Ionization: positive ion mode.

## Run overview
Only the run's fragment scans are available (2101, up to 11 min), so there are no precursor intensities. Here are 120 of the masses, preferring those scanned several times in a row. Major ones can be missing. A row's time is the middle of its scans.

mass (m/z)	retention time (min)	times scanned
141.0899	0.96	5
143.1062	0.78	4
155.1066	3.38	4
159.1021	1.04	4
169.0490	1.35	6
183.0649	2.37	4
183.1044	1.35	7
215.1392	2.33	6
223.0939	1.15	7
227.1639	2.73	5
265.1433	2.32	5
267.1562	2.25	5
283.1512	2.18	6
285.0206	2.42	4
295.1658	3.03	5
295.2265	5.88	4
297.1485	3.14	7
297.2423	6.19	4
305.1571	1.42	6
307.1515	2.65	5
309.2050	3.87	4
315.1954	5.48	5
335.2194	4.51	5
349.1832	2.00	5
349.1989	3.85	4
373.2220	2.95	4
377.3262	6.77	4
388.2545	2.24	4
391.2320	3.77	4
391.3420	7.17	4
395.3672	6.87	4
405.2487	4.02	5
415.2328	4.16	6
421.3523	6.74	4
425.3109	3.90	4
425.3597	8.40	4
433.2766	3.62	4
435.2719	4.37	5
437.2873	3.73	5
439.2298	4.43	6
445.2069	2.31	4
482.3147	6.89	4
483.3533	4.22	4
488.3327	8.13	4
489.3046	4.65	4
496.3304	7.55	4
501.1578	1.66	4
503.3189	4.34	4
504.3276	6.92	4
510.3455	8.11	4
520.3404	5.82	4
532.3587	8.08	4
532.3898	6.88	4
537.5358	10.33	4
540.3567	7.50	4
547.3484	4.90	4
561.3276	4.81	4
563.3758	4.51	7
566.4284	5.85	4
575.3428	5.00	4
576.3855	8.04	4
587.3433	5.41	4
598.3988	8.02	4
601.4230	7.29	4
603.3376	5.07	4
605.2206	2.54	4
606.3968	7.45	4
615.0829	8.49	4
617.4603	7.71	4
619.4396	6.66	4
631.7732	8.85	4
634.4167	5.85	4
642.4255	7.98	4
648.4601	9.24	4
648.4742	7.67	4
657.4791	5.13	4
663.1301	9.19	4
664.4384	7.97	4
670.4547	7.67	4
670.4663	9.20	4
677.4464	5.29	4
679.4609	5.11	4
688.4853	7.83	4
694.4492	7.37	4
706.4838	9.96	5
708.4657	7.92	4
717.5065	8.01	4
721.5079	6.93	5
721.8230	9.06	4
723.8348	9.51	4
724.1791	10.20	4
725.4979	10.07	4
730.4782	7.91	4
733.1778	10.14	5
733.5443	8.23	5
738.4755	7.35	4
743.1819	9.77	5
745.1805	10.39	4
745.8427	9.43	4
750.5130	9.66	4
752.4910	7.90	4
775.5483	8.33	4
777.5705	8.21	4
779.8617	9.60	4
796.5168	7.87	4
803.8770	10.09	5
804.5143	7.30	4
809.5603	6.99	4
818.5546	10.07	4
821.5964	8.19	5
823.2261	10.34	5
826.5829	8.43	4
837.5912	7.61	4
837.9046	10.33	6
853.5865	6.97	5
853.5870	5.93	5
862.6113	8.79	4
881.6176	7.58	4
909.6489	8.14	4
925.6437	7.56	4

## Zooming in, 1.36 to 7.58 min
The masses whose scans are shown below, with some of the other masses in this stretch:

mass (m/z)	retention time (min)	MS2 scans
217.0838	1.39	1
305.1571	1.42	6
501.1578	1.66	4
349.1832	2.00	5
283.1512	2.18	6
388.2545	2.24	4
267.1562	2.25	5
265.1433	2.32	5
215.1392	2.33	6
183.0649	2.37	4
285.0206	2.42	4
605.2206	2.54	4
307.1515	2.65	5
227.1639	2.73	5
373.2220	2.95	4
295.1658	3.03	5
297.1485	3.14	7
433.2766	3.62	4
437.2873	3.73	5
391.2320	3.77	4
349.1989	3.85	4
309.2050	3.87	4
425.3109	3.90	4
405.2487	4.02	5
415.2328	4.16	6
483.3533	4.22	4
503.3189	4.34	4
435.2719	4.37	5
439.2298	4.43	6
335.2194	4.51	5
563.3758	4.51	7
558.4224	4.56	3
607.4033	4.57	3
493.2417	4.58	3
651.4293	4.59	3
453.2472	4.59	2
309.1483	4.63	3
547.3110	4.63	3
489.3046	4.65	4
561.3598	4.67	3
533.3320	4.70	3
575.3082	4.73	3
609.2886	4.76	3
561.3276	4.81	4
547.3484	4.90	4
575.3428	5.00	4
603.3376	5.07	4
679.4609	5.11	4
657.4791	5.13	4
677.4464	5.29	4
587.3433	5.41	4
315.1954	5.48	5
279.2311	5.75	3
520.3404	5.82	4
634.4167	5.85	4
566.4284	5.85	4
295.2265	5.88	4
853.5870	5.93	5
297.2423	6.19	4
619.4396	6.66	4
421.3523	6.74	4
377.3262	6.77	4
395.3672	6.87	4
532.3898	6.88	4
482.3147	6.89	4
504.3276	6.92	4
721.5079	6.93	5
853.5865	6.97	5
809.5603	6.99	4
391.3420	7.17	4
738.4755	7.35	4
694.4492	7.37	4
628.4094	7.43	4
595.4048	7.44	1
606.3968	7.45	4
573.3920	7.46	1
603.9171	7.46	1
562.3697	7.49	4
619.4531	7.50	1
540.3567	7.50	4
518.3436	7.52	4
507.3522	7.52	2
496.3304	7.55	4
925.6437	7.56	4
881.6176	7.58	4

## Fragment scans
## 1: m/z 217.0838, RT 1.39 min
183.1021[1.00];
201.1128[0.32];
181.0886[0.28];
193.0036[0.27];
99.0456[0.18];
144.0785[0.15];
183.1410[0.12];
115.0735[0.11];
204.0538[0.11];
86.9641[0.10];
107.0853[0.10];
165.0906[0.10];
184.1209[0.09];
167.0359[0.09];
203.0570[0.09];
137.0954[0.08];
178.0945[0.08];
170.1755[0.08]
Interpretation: Fragments with one fitting formula: 107.0853 C8H11+. No formula scored well. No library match.

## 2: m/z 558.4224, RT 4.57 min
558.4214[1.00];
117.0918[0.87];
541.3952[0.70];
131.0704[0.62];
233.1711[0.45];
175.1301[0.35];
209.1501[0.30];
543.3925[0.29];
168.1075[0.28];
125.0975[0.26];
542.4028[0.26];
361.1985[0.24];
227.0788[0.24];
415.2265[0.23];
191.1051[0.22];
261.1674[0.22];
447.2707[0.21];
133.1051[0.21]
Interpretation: Tentative composition C27H60NO10+. This scan alone may not settle the call.

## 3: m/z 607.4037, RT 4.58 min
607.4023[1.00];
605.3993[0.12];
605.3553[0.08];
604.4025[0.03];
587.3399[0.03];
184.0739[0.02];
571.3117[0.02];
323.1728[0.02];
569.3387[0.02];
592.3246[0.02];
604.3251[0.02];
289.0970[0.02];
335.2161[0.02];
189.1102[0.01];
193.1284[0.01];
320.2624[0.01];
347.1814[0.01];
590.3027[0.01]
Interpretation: Tentative composition C29H60NaO11+. This ion alone may not settle the call.

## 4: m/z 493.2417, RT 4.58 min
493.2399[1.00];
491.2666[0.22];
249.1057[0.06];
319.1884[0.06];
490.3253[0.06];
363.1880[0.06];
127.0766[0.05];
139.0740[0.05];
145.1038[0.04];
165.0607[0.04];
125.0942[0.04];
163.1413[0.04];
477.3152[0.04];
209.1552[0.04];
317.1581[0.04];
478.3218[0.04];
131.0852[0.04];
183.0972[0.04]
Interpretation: Tentative composition C24H38NaO9+. This ion alone may not settle the call.

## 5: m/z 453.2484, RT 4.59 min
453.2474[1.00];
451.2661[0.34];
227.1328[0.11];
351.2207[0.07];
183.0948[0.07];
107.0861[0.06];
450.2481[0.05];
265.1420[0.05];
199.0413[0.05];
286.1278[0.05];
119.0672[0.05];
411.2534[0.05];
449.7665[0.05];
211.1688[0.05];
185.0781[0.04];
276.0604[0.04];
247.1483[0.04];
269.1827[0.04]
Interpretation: Tentative composition C24H37O8+. This ion alone may not settle the call.

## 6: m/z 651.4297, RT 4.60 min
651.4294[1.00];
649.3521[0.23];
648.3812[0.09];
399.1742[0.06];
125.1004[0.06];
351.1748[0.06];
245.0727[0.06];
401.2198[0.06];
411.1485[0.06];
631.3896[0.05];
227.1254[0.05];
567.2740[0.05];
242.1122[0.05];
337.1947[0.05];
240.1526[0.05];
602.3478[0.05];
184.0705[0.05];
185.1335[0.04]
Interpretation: No formula scored well. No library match.

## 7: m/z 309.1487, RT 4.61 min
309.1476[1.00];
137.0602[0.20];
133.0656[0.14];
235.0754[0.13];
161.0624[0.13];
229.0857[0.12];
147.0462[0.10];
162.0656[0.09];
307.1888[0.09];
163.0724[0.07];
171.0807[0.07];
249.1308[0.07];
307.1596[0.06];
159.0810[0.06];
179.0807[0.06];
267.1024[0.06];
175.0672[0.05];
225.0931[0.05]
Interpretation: Tentative composition C20H21O3+.

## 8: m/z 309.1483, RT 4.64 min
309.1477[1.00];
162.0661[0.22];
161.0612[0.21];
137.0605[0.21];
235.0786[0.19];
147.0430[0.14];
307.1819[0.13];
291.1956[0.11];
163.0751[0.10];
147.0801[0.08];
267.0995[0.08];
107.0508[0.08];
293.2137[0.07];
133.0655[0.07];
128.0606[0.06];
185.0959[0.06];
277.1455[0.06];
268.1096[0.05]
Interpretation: Tentative composition C20H21O3+. This scan alone may not settle the call.

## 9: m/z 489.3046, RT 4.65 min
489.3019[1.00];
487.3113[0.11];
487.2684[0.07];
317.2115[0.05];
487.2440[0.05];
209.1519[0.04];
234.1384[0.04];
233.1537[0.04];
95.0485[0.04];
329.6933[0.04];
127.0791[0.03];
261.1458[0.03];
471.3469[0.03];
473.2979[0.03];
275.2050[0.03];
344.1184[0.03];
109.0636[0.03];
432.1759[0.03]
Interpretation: Tentative composition C23H46NaO9+. This ion alone may not settle the call.

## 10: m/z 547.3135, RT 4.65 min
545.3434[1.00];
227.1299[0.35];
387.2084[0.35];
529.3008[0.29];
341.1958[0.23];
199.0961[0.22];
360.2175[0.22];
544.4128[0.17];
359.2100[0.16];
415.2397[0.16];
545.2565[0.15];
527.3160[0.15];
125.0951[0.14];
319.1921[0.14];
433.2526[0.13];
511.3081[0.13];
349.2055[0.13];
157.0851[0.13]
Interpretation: Mass differences fit H2O to 529.3008. No formula scored well. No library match.

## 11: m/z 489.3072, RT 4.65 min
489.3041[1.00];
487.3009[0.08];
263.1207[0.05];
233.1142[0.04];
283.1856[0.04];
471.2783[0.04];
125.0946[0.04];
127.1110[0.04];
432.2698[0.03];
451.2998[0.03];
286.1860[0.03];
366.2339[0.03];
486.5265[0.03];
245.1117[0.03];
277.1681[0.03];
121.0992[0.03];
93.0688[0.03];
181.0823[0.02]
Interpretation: No formula scored well. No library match.

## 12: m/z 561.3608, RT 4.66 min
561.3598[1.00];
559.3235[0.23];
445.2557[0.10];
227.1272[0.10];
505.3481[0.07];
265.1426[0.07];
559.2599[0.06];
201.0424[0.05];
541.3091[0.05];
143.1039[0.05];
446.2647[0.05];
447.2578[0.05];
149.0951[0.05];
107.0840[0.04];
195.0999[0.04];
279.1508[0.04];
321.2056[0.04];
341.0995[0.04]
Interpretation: No formula scored well. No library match.

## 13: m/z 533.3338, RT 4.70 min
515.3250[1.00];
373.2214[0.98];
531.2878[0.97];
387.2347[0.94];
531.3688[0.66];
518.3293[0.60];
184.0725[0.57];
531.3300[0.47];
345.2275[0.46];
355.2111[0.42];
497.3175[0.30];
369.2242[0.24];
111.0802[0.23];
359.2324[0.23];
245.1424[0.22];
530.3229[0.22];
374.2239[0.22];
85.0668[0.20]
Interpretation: Fragments with one fitting formula: 111.0802 C7H11O+. No formula scored well. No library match.

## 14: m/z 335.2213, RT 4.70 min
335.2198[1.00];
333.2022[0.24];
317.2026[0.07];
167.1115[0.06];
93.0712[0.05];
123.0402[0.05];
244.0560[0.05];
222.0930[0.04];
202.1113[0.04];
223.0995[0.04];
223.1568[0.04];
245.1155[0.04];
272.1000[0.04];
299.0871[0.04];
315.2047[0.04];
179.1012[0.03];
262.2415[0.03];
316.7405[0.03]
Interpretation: Tentative composition C20H31O4+.

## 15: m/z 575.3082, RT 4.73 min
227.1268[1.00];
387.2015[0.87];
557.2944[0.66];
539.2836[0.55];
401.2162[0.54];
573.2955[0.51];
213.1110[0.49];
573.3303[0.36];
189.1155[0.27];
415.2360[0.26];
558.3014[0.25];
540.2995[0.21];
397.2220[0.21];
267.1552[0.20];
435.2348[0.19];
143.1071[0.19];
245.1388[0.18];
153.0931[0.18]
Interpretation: Tentative composition C28H47O12+. This scan alone may not settle the call.
Fragment ions:
  m/z 143.1071 C8H15O2+
  m/z 213.1110 C11H17O4+
  m/z 227.1268 C12H19O4+
  m/z 245.1388 C12H21O5+
  m/z 387.2015 C19H31O8+
  m/z 397.2220 C21H33O7+
  m/z 401.2162 C20H33O8+
  m/z 539.2836 C28H43O10+ (2 H2O lost)
  m/z 557.2944 C28H45O11+ (H2O lost)
  m/z 558.3014 C28H46O11+•

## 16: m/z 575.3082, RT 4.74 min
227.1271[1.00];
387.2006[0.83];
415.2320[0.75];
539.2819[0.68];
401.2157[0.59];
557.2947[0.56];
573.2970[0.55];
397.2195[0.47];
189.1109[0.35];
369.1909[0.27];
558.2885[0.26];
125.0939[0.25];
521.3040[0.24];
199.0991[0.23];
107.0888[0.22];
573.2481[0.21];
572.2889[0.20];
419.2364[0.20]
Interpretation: Tentative composition C28H47O12+. This scan alone may not settle the call.
Fragment ions:
  m/z 189.1109 C9H17O4+
  m/z 227.1271 C12H19O4+
  m/z 369.1909 C19H29O7+
  m/z 387.2006 C19H31O8+
  m/z 397.2195 C21H33O7+
  m/z 401.2157 C20H33O8+
  m/z 415.2320 C21H35O8+
  m/z 539.2819 C28H43O10+ (2 H2O lost)
  m/z 557.2947 C28H45O11+ (H2O lost)

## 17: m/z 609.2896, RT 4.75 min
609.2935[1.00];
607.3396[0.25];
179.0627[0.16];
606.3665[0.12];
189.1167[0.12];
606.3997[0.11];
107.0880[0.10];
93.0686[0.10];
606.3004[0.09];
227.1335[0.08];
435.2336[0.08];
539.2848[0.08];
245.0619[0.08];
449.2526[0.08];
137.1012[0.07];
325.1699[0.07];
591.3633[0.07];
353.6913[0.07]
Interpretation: No formula scored well. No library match.

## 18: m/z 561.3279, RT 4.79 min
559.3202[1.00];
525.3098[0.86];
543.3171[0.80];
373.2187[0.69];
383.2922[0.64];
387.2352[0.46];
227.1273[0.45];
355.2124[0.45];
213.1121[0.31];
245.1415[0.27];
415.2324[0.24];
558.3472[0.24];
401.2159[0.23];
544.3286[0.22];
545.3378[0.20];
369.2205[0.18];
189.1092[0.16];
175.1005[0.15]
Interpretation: Composition C28H49O11+; not identified further. This scan alone may not settle the call.

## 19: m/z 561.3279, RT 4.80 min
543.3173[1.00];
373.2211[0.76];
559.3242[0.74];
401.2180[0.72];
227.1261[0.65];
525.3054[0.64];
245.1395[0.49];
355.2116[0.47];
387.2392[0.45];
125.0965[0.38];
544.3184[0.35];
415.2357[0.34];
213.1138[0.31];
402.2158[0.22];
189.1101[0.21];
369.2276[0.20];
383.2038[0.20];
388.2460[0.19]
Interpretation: Tentative composition C28H49O11+. This scan alone may not settle the call.

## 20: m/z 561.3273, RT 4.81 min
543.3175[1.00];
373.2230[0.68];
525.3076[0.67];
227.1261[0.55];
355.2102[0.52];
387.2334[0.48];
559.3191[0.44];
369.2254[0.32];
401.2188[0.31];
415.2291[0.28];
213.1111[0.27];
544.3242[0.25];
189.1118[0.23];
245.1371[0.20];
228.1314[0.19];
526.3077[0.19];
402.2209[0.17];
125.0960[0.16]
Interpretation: Likely formula C28H48O11 ([M+H]+, ion C28H49O11+). This scan alone may not settle the call.
Fragment ions:
  m/z 125.0960 C8H13O+
  m/z 189.1118 C9H17O4+
  m/z 213.1111 C11H17O4+
  m/z 245.1371 C12H21O5+
  m/z 355.2102 C19H31O6+
  m/z 369.2254 C20H33O6+
  m/z 373.2230 C19H33O7+
  m/z 543.3175 C28H47O10+ (H2O lost)
  m/z 544.3242 C28H48O10+•

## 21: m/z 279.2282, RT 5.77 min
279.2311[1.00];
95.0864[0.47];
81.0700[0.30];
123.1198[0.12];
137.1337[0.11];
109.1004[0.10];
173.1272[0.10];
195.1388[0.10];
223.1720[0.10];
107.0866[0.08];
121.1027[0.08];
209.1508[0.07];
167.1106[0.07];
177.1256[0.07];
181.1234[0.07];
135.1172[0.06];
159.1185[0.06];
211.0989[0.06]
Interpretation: No formula scored well. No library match.

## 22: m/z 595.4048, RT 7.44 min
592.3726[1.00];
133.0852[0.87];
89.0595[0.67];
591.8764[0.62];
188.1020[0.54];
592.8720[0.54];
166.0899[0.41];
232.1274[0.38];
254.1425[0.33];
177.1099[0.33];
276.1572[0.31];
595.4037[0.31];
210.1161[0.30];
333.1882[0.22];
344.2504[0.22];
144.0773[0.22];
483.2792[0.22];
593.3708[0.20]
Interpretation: Fragments with one fitting formula: 89.0595 C4H9O2+. Often a marker: 89.0595 (polyethylene glycol unit); isomers are possible. No formula scored well. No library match.

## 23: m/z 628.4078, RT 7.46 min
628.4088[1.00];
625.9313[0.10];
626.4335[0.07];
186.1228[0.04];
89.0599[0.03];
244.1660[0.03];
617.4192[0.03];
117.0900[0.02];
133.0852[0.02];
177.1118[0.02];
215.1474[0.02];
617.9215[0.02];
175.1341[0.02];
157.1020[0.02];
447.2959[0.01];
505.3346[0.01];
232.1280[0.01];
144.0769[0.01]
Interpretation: Tentative composition C30H62NO10S+. This scan alone may not settle the call.

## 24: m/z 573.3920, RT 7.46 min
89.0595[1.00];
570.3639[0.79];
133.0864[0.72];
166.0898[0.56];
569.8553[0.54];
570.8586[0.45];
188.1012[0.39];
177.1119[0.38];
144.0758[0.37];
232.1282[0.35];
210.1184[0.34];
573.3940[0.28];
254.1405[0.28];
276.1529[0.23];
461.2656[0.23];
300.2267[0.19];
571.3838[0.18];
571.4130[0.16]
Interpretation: Fragments with one fitting formula: 144.0758 C5H10N3O2+, 133.0864 C6H13O3+, 89.0595 C4H9O2+. Often a marker: 133.0864 (polyethylene glycol unit), 89.0595 (polyethylene glycol unit); isomers are possible. No formula scored well. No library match.

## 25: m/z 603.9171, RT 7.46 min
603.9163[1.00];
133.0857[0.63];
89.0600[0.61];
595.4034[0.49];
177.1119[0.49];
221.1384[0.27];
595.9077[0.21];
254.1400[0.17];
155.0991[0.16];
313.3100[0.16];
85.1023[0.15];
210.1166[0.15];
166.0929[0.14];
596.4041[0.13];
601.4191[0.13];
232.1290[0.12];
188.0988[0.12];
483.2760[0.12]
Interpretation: Fragments with one fitting formula: 133.0857 C6H13O3+, 89.0600 C4H9O2+. Often a marker: 133.0857 (polyethylene glycol unit), 89.0600 (polyethylene glycol unit); isomers are possible. No formula scored well. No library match.

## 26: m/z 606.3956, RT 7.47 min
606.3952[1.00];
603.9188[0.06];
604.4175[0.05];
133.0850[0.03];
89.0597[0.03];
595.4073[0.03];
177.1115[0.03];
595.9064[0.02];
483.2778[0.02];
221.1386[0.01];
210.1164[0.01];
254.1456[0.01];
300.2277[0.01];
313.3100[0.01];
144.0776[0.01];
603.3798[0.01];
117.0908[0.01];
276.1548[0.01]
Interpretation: Fragments with one fitting formula: 117.0908 C6H13O2+, 89.0597 C4H9O2+. Often a marker: 89.0597 (polyethylene glycol unit); isomers are possible. No formula scored well. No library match.

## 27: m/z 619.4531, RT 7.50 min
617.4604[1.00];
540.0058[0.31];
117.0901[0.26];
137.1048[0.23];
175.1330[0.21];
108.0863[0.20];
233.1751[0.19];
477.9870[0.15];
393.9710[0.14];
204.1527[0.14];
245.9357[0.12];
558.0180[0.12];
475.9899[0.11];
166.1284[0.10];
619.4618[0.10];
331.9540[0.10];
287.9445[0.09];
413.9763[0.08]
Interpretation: No formula scored well. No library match.

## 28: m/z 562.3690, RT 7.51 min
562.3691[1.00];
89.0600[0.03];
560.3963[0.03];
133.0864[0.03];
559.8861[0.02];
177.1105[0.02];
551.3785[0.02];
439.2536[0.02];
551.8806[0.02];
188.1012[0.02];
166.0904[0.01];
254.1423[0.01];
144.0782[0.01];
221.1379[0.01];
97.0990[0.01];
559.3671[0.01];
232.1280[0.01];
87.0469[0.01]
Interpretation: Fragments with one fitting formula: 133.0864 C6H13O3+, 89.0600 C4H9O2+. Often a marker: 133.0864 (polyethylene glycol unit), 89.0600 (polyethylene glycol unit); isomers are possible. No formula scored well. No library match.

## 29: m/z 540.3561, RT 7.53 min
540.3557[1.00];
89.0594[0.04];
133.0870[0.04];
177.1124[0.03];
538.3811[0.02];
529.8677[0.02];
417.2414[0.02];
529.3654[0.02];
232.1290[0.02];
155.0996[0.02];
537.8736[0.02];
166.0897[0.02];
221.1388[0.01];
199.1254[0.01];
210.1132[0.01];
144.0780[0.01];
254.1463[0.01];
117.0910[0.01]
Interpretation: Fragments with one fitting formula: 117.0910 C6H13O2+, 89.0594 C4H9O2+. Often a marker: 89.0594 (polyethylene glycol unit); isomers are possible. No formula scored well. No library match.

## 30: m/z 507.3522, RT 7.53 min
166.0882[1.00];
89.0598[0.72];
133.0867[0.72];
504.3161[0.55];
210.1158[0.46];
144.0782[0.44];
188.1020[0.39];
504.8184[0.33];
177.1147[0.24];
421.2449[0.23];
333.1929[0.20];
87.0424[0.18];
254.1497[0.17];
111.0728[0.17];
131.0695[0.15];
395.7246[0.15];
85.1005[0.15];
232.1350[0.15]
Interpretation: Fragments with one fitting formula: 89.0598 C4H9O2+, 85.1005 C6H13+. Often a marker: 89.0598 (polyethylene glycol unit); isomers are possible. No formula scored well. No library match.

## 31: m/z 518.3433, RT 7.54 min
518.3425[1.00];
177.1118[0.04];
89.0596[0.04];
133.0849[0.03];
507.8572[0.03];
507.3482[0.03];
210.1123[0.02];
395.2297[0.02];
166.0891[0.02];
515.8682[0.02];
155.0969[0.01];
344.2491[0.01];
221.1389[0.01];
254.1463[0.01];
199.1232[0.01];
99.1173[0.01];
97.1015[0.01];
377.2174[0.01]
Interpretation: Fragments with one fitting formula: 99.1173 C7H15+, 97.1015 C7H13+, 89.0596 C4H9O2+. Often a marker: 89.0596 (polyethylene glycol unit); isomers are possible. No formula scored well. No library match.

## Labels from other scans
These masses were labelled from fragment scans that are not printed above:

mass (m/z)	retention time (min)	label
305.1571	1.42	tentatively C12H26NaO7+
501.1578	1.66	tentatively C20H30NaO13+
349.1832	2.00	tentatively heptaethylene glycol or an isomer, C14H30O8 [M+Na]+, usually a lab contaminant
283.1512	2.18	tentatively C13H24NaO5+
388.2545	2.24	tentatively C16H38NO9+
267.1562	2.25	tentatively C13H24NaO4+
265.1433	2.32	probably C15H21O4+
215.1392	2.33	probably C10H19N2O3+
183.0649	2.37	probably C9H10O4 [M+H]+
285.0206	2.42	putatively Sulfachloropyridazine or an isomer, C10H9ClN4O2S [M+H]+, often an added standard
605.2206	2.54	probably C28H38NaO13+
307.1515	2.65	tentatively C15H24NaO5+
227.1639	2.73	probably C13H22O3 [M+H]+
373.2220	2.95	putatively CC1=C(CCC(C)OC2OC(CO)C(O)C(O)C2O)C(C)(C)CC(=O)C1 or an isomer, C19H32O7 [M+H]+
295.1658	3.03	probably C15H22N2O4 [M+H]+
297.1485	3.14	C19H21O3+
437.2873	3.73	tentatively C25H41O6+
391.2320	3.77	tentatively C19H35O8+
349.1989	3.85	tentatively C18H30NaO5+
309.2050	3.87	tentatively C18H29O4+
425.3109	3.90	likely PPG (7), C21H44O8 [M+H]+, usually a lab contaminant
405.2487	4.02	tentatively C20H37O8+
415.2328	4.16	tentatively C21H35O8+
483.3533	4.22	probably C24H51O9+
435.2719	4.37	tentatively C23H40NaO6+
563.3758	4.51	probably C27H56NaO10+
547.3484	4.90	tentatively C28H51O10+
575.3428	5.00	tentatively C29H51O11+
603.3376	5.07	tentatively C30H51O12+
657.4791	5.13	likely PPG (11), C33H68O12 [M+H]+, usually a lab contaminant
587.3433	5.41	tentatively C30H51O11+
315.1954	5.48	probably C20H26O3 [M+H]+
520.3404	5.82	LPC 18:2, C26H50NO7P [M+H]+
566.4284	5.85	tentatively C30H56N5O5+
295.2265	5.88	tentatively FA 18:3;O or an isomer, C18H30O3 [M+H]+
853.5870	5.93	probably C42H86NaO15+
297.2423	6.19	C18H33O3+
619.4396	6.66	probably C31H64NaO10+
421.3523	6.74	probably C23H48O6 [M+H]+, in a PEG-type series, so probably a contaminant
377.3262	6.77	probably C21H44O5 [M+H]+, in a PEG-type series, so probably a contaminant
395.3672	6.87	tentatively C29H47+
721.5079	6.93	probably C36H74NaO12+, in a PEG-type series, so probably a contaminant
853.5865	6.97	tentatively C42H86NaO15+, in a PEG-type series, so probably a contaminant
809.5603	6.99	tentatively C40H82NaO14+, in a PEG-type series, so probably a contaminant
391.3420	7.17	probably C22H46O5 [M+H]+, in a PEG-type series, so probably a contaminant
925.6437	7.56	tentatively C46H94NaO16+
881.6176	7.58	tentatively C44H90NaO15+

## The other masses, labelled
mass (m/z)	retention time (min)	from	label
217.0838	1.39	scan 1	not assigned
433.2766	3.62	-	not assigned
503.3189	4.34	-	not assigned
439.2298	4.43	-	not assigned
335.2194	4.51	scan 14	tentatively C20H31O4+
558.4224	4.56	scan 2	tentatively C27H60NO10+
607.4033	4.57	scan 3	tentatively C29H60NaO11+
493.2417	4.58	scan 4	tentatively C24H38NaO9+
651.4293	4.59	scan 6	not assigned
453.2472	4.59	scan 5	tentatively C24H37O8+
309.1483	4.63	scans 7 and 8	tentatively C20H21O3+
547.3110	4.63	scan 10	not assigned
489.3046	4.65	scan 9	tentatively C23H46NaO9+
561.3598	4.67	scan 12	not assigned
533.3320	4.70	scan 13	not assigned
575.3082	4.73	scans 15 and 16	tentatively C28H47O12+
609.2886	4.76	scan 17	not assigned
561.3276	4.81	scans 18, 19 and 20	probably C28H48O11 [M+H]+
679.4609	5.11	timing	probably [M+Na]+ of the molecule that gives 657.4791 (likely PPG (11)), usually a lab contaminant
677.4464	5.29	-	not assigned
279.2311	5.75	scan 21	not assigned
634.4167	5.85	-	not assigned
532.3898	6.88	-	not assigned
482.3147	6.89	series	likely an ethoxylated polymer, in a series 44.026 Da apart in neutral mass
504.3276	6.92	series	likely an ethoxylated polymer, in a series 44.026 Da apart in neutral mass
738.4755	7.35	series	likely an ethoxylated polymer, in a series 44.026 Da apart in neutral mass
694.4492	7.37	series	likely an ethoxylated polymer, in a series 44.026 Da apart in neutral mass
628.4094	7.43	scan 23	tentatively C30H62NO10S+, in a PEG-type series, so probably a contaminant
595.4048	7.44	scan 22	not assigned
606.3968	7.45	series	likely an ethoxylated polymer, in a series 44.026 Da apart in neutral mass
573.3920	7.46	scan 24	not assigned
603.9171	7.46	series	likely an ethoxylated polymer, in a series 44.026 Da apart in neutral mass
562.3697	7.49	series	likely an ethoxylated polymer, in a series 44.026 Da apart in neutral mass
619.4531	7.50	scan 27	not assigned
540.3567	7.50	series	likely an ethoxylated polymer, in a series 44.026 Da apart in neutral mass
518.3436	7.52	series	likely an ethoxylated polymer, in a series 44.026 Da apart in neutral mass
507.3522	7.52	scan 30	not assigned
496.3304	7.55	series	likely an ethoxylated polymer, in a series 44.026 Da apart in neutral mass

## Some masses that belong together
- At 5.13 min, 2 masses probably come from one molecule, likely PPG (11) (C33H68O12), usually a lab contaminant: 657.4791 [M+H]+ and 679.4609 [M+Na]+.